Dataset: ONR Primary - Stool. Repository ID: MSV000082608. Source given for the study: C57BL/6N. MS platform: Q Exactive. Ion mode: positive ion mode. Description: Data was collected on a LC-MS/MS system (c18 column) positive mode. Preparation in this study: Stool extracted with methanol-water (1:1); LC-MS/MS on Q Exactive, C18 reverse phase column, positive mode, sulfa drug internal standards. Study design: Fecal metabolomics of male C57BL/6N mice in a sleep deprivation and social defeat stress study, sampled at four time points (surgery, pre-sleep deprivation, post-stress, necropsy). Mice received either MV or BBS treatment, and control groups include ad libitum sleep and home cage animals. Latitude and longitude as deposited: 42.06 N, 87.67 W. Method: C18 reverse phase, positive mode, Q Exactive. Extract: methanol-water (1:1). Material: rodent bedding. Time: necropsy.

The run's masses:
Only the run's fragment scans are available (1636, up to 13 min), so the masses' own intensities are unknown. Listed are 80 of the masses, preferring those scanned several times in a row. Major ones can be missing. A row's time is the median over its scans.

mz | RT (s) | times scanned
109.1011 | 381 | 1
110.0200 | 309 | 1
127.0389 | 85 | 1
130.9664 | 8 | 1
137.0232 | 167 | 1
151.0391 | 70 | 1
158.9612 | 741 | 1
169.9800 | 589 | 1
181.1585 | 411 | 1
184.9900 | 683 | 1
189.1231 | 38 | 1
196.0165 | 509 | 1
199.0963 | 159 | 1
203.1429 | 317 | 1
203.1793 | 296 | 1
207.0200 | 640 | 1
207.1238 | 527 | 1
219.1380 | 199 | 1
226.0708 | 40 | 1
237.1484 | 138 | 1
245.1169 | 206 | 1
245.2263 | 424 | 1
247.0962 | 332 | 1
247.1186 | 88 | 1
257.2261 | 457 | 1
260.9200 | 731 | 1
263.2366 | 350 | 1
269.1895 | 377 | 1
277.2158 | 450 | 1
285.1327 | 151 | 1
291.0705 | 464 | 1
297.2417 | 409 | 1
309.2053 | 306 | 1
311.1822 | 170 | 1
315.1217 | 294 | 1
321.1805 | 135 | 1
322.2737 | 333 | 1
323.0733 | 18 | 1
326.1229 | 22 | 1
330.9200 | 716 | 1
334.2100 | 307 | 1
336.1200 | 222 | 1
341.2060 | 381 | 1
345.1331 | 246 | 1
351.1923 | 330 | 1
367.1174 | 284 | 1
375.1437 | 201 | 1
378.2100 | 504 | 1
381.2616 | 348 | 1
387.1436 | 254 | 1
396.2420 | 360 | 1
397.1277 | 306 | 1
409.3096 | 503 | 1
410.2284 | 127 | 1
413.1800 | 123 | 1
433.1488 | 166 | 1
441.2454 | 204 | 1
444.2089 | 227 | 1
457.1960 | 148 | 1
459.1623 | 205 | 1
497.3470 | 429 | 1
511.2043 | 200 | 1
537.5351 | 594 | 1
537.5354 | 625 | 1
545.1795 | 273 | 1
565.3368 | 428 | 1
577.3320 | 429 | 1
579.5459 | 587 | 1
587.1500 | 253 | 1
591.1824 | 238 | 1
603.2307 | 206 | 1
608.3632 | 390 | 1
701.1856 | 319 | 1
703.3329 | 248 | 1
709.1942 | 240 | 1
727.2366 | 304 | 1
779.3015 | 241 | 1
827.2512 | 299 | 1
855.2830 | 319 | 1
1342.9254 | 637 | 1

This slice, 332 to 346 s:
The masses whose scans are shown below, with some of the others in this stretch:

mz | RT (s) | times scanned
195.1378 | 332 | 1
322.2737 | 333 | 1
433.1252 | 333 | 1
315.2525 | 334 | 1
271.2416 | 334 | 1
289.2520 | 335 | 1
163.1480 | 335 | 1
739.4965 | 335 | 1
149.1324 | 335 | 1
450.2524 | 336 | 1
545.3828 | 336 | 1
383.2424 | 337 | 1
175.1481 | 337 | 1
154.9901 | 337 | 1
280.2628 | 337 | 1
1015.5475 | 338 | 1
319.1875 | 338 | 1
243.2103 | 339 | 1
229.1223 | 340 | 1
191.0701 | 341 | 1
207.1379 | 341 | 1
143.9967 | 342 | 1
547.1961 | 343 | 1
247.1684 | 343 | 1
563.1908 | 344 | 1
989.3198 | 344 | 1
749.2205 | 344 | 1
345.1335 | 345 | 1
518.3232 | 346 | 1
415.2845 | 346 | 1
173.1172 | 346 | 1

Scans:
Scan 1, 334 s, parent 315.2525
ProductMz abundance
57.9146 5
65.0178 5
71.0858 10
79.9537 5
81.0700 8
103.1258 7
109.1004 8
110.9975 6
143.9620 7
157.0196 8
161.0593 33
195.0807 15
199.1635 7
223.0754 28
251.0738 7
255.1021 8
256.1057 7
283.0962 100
Composition C18H35O4+; not identified further. A better scan would help confirm this. Some main peaks are unassigned, so the spectrum may be mixed.

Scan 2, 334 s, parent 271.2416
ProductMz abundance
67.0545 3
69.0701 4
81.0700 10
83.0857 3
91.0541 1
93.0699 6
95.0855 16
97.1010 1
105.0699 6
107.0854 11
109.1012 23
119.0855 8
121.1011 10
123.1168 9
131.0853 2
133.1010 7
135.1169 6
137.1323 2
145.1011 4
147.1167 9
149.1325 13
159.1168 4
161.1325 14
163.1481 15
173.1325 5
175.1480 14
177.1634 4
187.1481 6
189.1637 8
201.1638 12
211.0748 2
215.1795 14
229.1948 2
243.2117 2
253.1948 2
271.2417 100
Composition C20H31+; not identified further.
Annotated peaks:
m/z 67.0545 C5H7+
m/z 69.0701 C5H9+
m/z 81.0700 C6H9+
m/z 83.0857 C6H11+
m/z 91.0541 C7H7+
m/z 93.0699 C7H9+
m/z 95.0855 C7H11+
m/z 97.1010 C7H13+
m/z 105.0699 C8H9+
m/z 107.0854 C8H11+
m/z 109.1012 C8H13+
m/z 119.0855 C9H11+
m/z 121.1011 C9H13+
m/z 123.1168 C9H15+
m/z 131.0853 C10H11+
m/z 133.1010 C10H13+
m/z 135.1169 C10H15+
m/z 137.1323 C10H17+
m/z 145.1011 C11H13+
m/z 147.1167 C11H15+
m/z 149.1325 C11H17+
m/z 159.1168 C12H15+
m/z 161.1325 C12H17+
m/z 163.1481 C12H19+
m/z 173.1325 C13H17+ (C7H14 lost)
m/z 175.1480 C13H19+ (C7H12 lost)
m/z 177.1634 C13H21+ (C7H10 lost)
m/z 187.1481 C14H19+ (C6H12 lost)
m/z 189.1637 C14H21+ (C6H10 lost)
m/z 201.1638 C15H21+ (C5H10 lost)
m/z 215.1795 C16H23+ (C4H8 lost)
m/z 229.1948 C17H25+ (C3H6 lost)
m/z 271.2417 precursor

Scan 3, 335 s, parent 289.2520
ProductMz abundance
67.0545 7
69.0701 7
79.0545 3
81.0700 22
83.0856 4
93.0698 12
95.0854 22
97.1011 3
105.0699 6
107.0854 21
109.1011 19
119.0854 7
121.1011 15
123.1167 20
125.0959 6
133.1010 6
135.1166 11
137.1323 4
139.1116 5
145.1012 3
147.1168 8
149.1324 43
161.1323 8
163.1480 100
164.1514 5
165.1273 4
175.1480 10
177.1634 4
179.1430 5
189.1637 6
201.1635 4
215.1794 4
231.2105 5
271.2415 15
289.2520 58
Composition C20H33O+; not identified further.
Annotated peaks:
m/z 67.0545 C5H7+
m/z 69.0701 C5H9+
m/z 81.0700 C6H9+
m/z 93.0698 C7H9+
m/z 95.0854 C7H11+
m/z 105.0699 C8H9+
m/z 107.0854 C8H11+
m/z 109.1011 C8H13+
m/z 119.0854 C9H11+
m/z 121.1011 C9H13+
m/z 123.1167 C9H15+
m/z 125.0959 C8H13O+
m/z 133.1010 C10H13+
m/z 135.1166 C10H15+
m/z 137.1323 C10H17+
m/z 139.1116 C9H15O+
m/z 147.1168 C11H15+
m/z 149.1324 C11H17+
m/z 161.1323 C12H17+
m/z 163.1480 C12H19+
m/z 175.1480 C13H19+
m/z 177.1634 C13H21+
m/z 179.1430 C12H19O+
m/z 189.1637 C14H21+
m/z 215.1794 C16H23+ (C4H10O lost)
m/z 231.2105 C17H27+ (C3H6O lost)
m/z 271.2415 C20H31+ (H2O lost)
m/z 289.2520 precursor

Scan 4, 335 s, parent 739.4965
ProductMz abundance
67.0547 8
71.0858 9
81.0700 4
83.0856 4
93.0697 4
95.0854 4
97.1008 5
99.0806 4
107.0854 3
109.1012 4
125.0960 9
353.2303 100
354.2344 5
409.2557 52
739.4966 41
Ion formula probably C39H72NaO11+.
Annotated peaks:
m/z 67.0547 C5H7+
m/z 71.0858 C5H11+
m/z 93.0697 C7H9+
m/z 95.0854 C7H11+
m/z 97.1008 C7H13+
m/z 99.0806 C6H11O+
m/z 125.0960 C8H13O+
m/z 353.2303 C18H34NaO5+
m/z 409.2557 C21H38NaO6+
m/z 739.4966 precursor

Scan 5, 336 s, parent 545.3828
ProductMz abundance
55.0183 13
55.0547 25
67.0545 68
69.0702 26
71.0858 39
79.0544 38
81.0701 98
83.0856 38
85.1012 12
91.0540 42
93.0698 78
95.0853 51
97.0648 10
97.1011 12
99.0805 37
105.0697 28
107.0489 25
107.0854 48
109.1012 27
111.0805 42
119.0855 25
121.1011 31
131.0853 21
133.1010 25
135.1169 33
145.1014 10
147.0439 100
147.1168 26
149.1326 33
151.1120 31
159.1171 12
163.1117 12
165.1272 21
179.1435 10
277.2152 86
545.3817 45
Composition C33H53O6+; not identified further.
Annotated peaks:
m/z 55.0183 C3H3O+
m/z 55.0547 C4H7+
m/z 67.0545 C5H7+
m/z 69.0702 C5H9+
m/z 71.0858 C5H11+
m/z 79.0544 C6H7+
m/z 81.0701 C6H9+
m/z 83.0856 C6H11+
m/z 85.1012 C6H13+
m/z 91.0540 C7H7+
m/z 93.0698 C7H9+
m/z 95.0853 C7H11+
m/z 97.0648 C6H9O+
m/z 97.1011 C7H13+
m/z 99.0805 C6H11O+
m/z 105.0697 C8H9+
m/z 107.0489 C7H7O+
m/z 107.0854 C8H11+
m/z 109.1012 C8H13+
m/z 111.0805 C7H11O+
m/z 119.0855 C9H11+
m/z 121.1011 C9H13+
m/z 131.0853 C10H11+
m/z 133.1010 C10H13+
m/z 135.1169 C10H15+
m/z 145.1014 C11H13+
m/z 147.0439 C9H7O2+
m/z 147.1168 C11H15+
m/z 149.1326 C11H17+
m/z 151.1120 C10H15O+
m/z 159.1171 C12H15+
m/z 163.1117 C11H15O+
m/z 165.1272 C11H17O+
m/z 179.1435 C12H19O+
m/z 277.2152 C18H29O2+
m/z 545.3817 precursor

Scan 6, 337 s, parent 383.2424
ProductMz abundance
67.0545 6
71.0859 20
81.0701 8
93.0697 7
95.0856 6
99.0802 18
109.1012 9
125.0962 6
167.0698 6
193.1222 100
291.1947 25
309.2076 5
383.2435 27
Ion formula probably C21H35O6+.
Annotated peaks:
m/z 67.0545 C5H7+
m/z 71.0859 C5H11+
m/z 81.0701 C6H9+
m/z 93.0697 C7H9+
m/z 95.0856 C7H11+
m/z 99.0802 C6H11O+
m/z 109.1012 C8H13+
m/z 125.0962 C8H13O+
m/z 167.0698 C9H11O3+
m/z 193.1222 C12H17O2+
m/z 291.1947 C18H27O3+ (C3H8O3 lost)
m/z 383.2435 precursor

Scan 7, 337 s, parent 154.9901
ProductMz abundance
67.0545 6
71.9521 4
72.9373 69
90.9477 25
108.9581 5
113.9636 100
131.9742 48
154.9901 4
Likely inorganic or metal-containing ion.

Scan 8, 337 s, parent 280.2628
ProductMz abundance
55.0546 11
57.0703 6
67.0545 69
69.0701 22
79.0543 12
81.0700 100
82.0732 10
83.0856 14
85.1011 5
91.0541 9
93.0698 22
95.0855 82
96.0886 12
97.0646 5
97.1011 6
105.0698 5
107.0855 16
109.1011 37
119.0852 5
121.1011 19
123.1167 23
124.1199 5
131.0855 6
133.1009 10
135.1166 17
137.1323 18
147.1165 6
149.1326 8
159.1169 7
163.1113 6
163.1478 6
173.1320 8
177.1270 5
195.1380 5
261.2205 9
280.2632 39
Tentatively the lipid SPB 18:2;O2 (C18H35NO2, [M+H-H2O]+).
Annotated peaks:
m/z 55.0546 C4H7+
m/z 57.0703 C4H9+
m/z 67.0545 C5H7+
m/z 69.0701 C5H9+
m/z 79.0543 C6H7+
m/z 81.0700 C6H9+
m/z 83.0856 C6H11+
m/z 85.1011 C6H13+
m/z 91.0541 C7H7+
m/z 93.0698 C7H9+
m/z 95.0855 C7H11+
m/z 97.0646 C6H9O+
m/z 97.1011 C7H13+
m/z 105.0698 C8H9+
m/z 107.0855 C8H11+
m/z 109.1011 C8H13+
m/z 119.0852 C9H11+
m/z 121.1011 C9H13+
m/z 123.1167 C9H15+
m/z 131.0855 C10H11+
m/z 133.1009 C10H13+
m/z 135.1166 C10H15+
m/z 137.1323 C10H17+
m/z 147.1165 C11H15+
m/z 149.1326 C11H17+
m/z 163.1478 C12H19+
m/z 280.2632 precursor

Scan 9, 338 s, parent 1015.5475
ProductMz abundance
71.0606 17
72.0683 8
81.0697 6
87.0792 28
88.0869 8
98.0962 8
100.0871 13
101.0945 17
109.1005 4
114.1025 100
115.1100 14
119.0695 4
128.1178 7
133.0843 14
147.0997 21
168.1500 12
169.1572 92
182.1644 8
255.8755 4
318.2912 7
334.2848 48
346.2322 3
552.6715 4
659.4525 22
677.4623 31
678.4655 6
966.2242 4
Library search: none. Formula: undetermined. By mass alone: 128.1178 C6H14N3+, 114.1025 C5H12N3+, 100.0871 C4H10N3+, 98.0962 C6H12N+, 88.0869 C3H10N3+, 81.0697 C6H9+, 71.0606 C3H7N2+.

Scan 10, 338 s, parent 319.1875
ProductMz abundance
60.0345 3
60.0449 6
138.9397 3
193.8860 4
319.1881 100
Ion formula probably C17H28NaO4+. This ion alone may not settle the call.

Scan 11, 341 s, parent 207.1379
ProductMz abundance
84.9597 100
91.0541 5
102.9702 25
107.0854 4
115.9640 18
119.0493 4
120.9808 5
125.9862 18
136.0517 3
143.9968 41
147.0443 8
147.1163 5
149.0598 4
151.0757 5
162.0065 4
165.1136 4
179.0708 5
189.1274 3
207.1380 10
Composition C13H19O2+; not identified further. A better scan would help confirm this. Some main peaks are unassigned, so the spectrum may be mixed.

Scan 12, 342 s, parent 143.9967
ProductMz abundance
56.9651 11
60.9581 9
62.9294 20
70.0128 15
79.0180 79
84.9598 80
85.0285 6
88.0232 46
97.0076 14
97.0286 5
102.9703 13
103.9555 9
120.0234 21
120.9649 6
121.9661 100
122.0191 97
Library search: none. Formula: undetermined. By mass alone: 79.0180 C5H3O+.

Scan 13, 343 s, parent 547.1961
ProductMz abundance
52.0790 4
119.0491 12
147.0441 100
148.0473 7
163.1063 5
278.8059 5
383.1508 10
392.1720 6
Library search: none. Formula: undetermined.

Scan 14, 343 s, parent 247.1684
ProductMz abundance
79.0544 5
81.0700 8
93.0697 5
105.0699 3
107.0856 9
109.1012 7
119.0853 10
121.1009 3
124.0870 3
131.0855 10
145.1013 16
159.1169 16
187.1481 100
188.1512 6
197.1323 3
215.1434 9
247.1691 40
Composition C16H23O2+; not identified further.
Annotated peaks:
m/z 79.0544 C6H7+
m/z 81.0700 C6H9+
m/z 93.0697 C7H9+
m/z 107.0856 C8H11+
m/z 109.1012 C8H13+
m/z 119.0853 C9H11+
m/z 131.0855 C10H11+
m/z 145.1013 C11H13+
m/z 159.1169 C12H15+ (C4H8O2 lost)
m/z 187.1481 C14H19+ (C2H4O2 lost)
m/z 215.1434 C15H19O+ (CH4O lost)
m/z 247.1691 precursor

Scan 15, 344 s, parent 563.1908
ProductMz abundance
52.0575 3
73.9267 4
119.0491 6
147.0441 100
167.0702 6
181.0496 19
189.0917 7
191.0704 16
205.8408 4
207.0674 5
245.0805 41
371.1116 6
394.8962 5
Ion formula probably C31H31O10+.
Annotated peaks:
m/z 119.0491 C8H7O+
m/z 147.0441 C9H7O2+
m/z 167.0702 C9H11O3+
m/z 181.0496 C9H9O4+
m/z 189.0917 C12H13O2+
m/z 191.0704 C11H11O3+
m/z 245.0805 C14H13O4+
m/z 371.1116 C20H19O7+

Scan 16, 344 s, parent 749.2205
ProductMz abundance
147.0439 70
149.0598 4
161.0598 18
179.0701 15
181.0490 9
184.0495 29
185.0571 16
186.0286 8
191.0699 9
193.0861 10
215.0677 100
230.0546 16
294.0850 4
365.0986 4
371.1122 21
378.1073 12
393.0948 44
C40H38NaO13+; most likely C40H38O13 as [M+Na]+. No structure assigned.
Annotated peaks:
m/z 147.0439 C9H7O2+
m/z 149.0598 C9H9O2+
m/z 161.0598 C10H9O2+
m/z 179.0701 C10H11O3+
m/z 181.0490 C9H9O4+
m/z 184.0495 C10H9NaO2+•
m/z 185.0571 C10H10NaO2+
m/z 191.0699 C11H11O3+
m/z 193.0861 C11H13O3+
m/z 215.0677 C11H12NaO3+
m/z 230.0546 C11H11NaO4+•
m/z 365.0986 C19H18NaO6+
m/z 371.1122 C20H19O7+
m/z 378.1073 C20H19NaO6+•
m/z 393.0948 C20H18NaO7+

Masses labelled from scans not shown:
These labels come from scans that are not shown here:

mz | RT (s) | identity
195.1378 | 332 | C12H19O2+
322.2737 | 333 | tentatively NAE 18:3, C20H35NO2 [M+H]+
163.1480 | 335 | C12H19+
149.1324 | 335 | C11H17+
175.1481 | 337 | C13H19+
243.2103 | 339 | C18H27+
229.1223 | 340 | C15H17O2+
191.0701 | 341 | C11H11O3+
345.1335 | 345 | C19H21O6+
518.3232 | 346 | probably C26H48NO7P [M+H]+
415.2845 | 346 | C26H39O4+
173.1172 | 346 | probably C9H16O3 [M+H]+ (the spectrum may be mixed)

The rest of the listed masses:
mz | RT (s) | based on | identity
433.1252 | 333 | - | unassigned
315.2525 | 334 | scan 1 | probably C18H35O4+ (the spectrum may be mixed)
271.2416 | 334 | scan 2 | C20H31+
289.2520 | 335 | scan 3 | C20H33O+
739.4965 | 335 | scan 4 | tentatively C39H72NaO11+
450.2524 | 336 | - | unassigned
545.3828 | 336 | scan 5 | C33H53O6+
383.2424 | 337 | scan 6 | tentatively C21H35O6+
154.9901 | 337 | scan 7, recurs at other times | probably an inorganic or metal-containing ion (perhaps background, or a peak's tail)
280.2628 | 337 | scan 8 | tentatively SPB 18:2;O2, C18H35NO2 [M+H-H2O]+
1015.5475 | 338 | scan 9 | unassigned
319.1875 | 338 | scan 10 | tentatively C17H28NaO4+
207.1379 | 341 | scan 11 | probably C13H19O2+ (the spectrum may be mixed)
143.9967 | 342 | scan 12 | unassigned
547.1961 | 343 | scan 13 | unassigned
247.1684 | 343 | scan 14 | C16H23O2+
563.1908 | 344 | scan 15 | tentatively C31H31O10+
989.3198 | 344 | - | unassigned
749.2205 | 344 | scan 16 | probably C40H38O13 [M+Na]+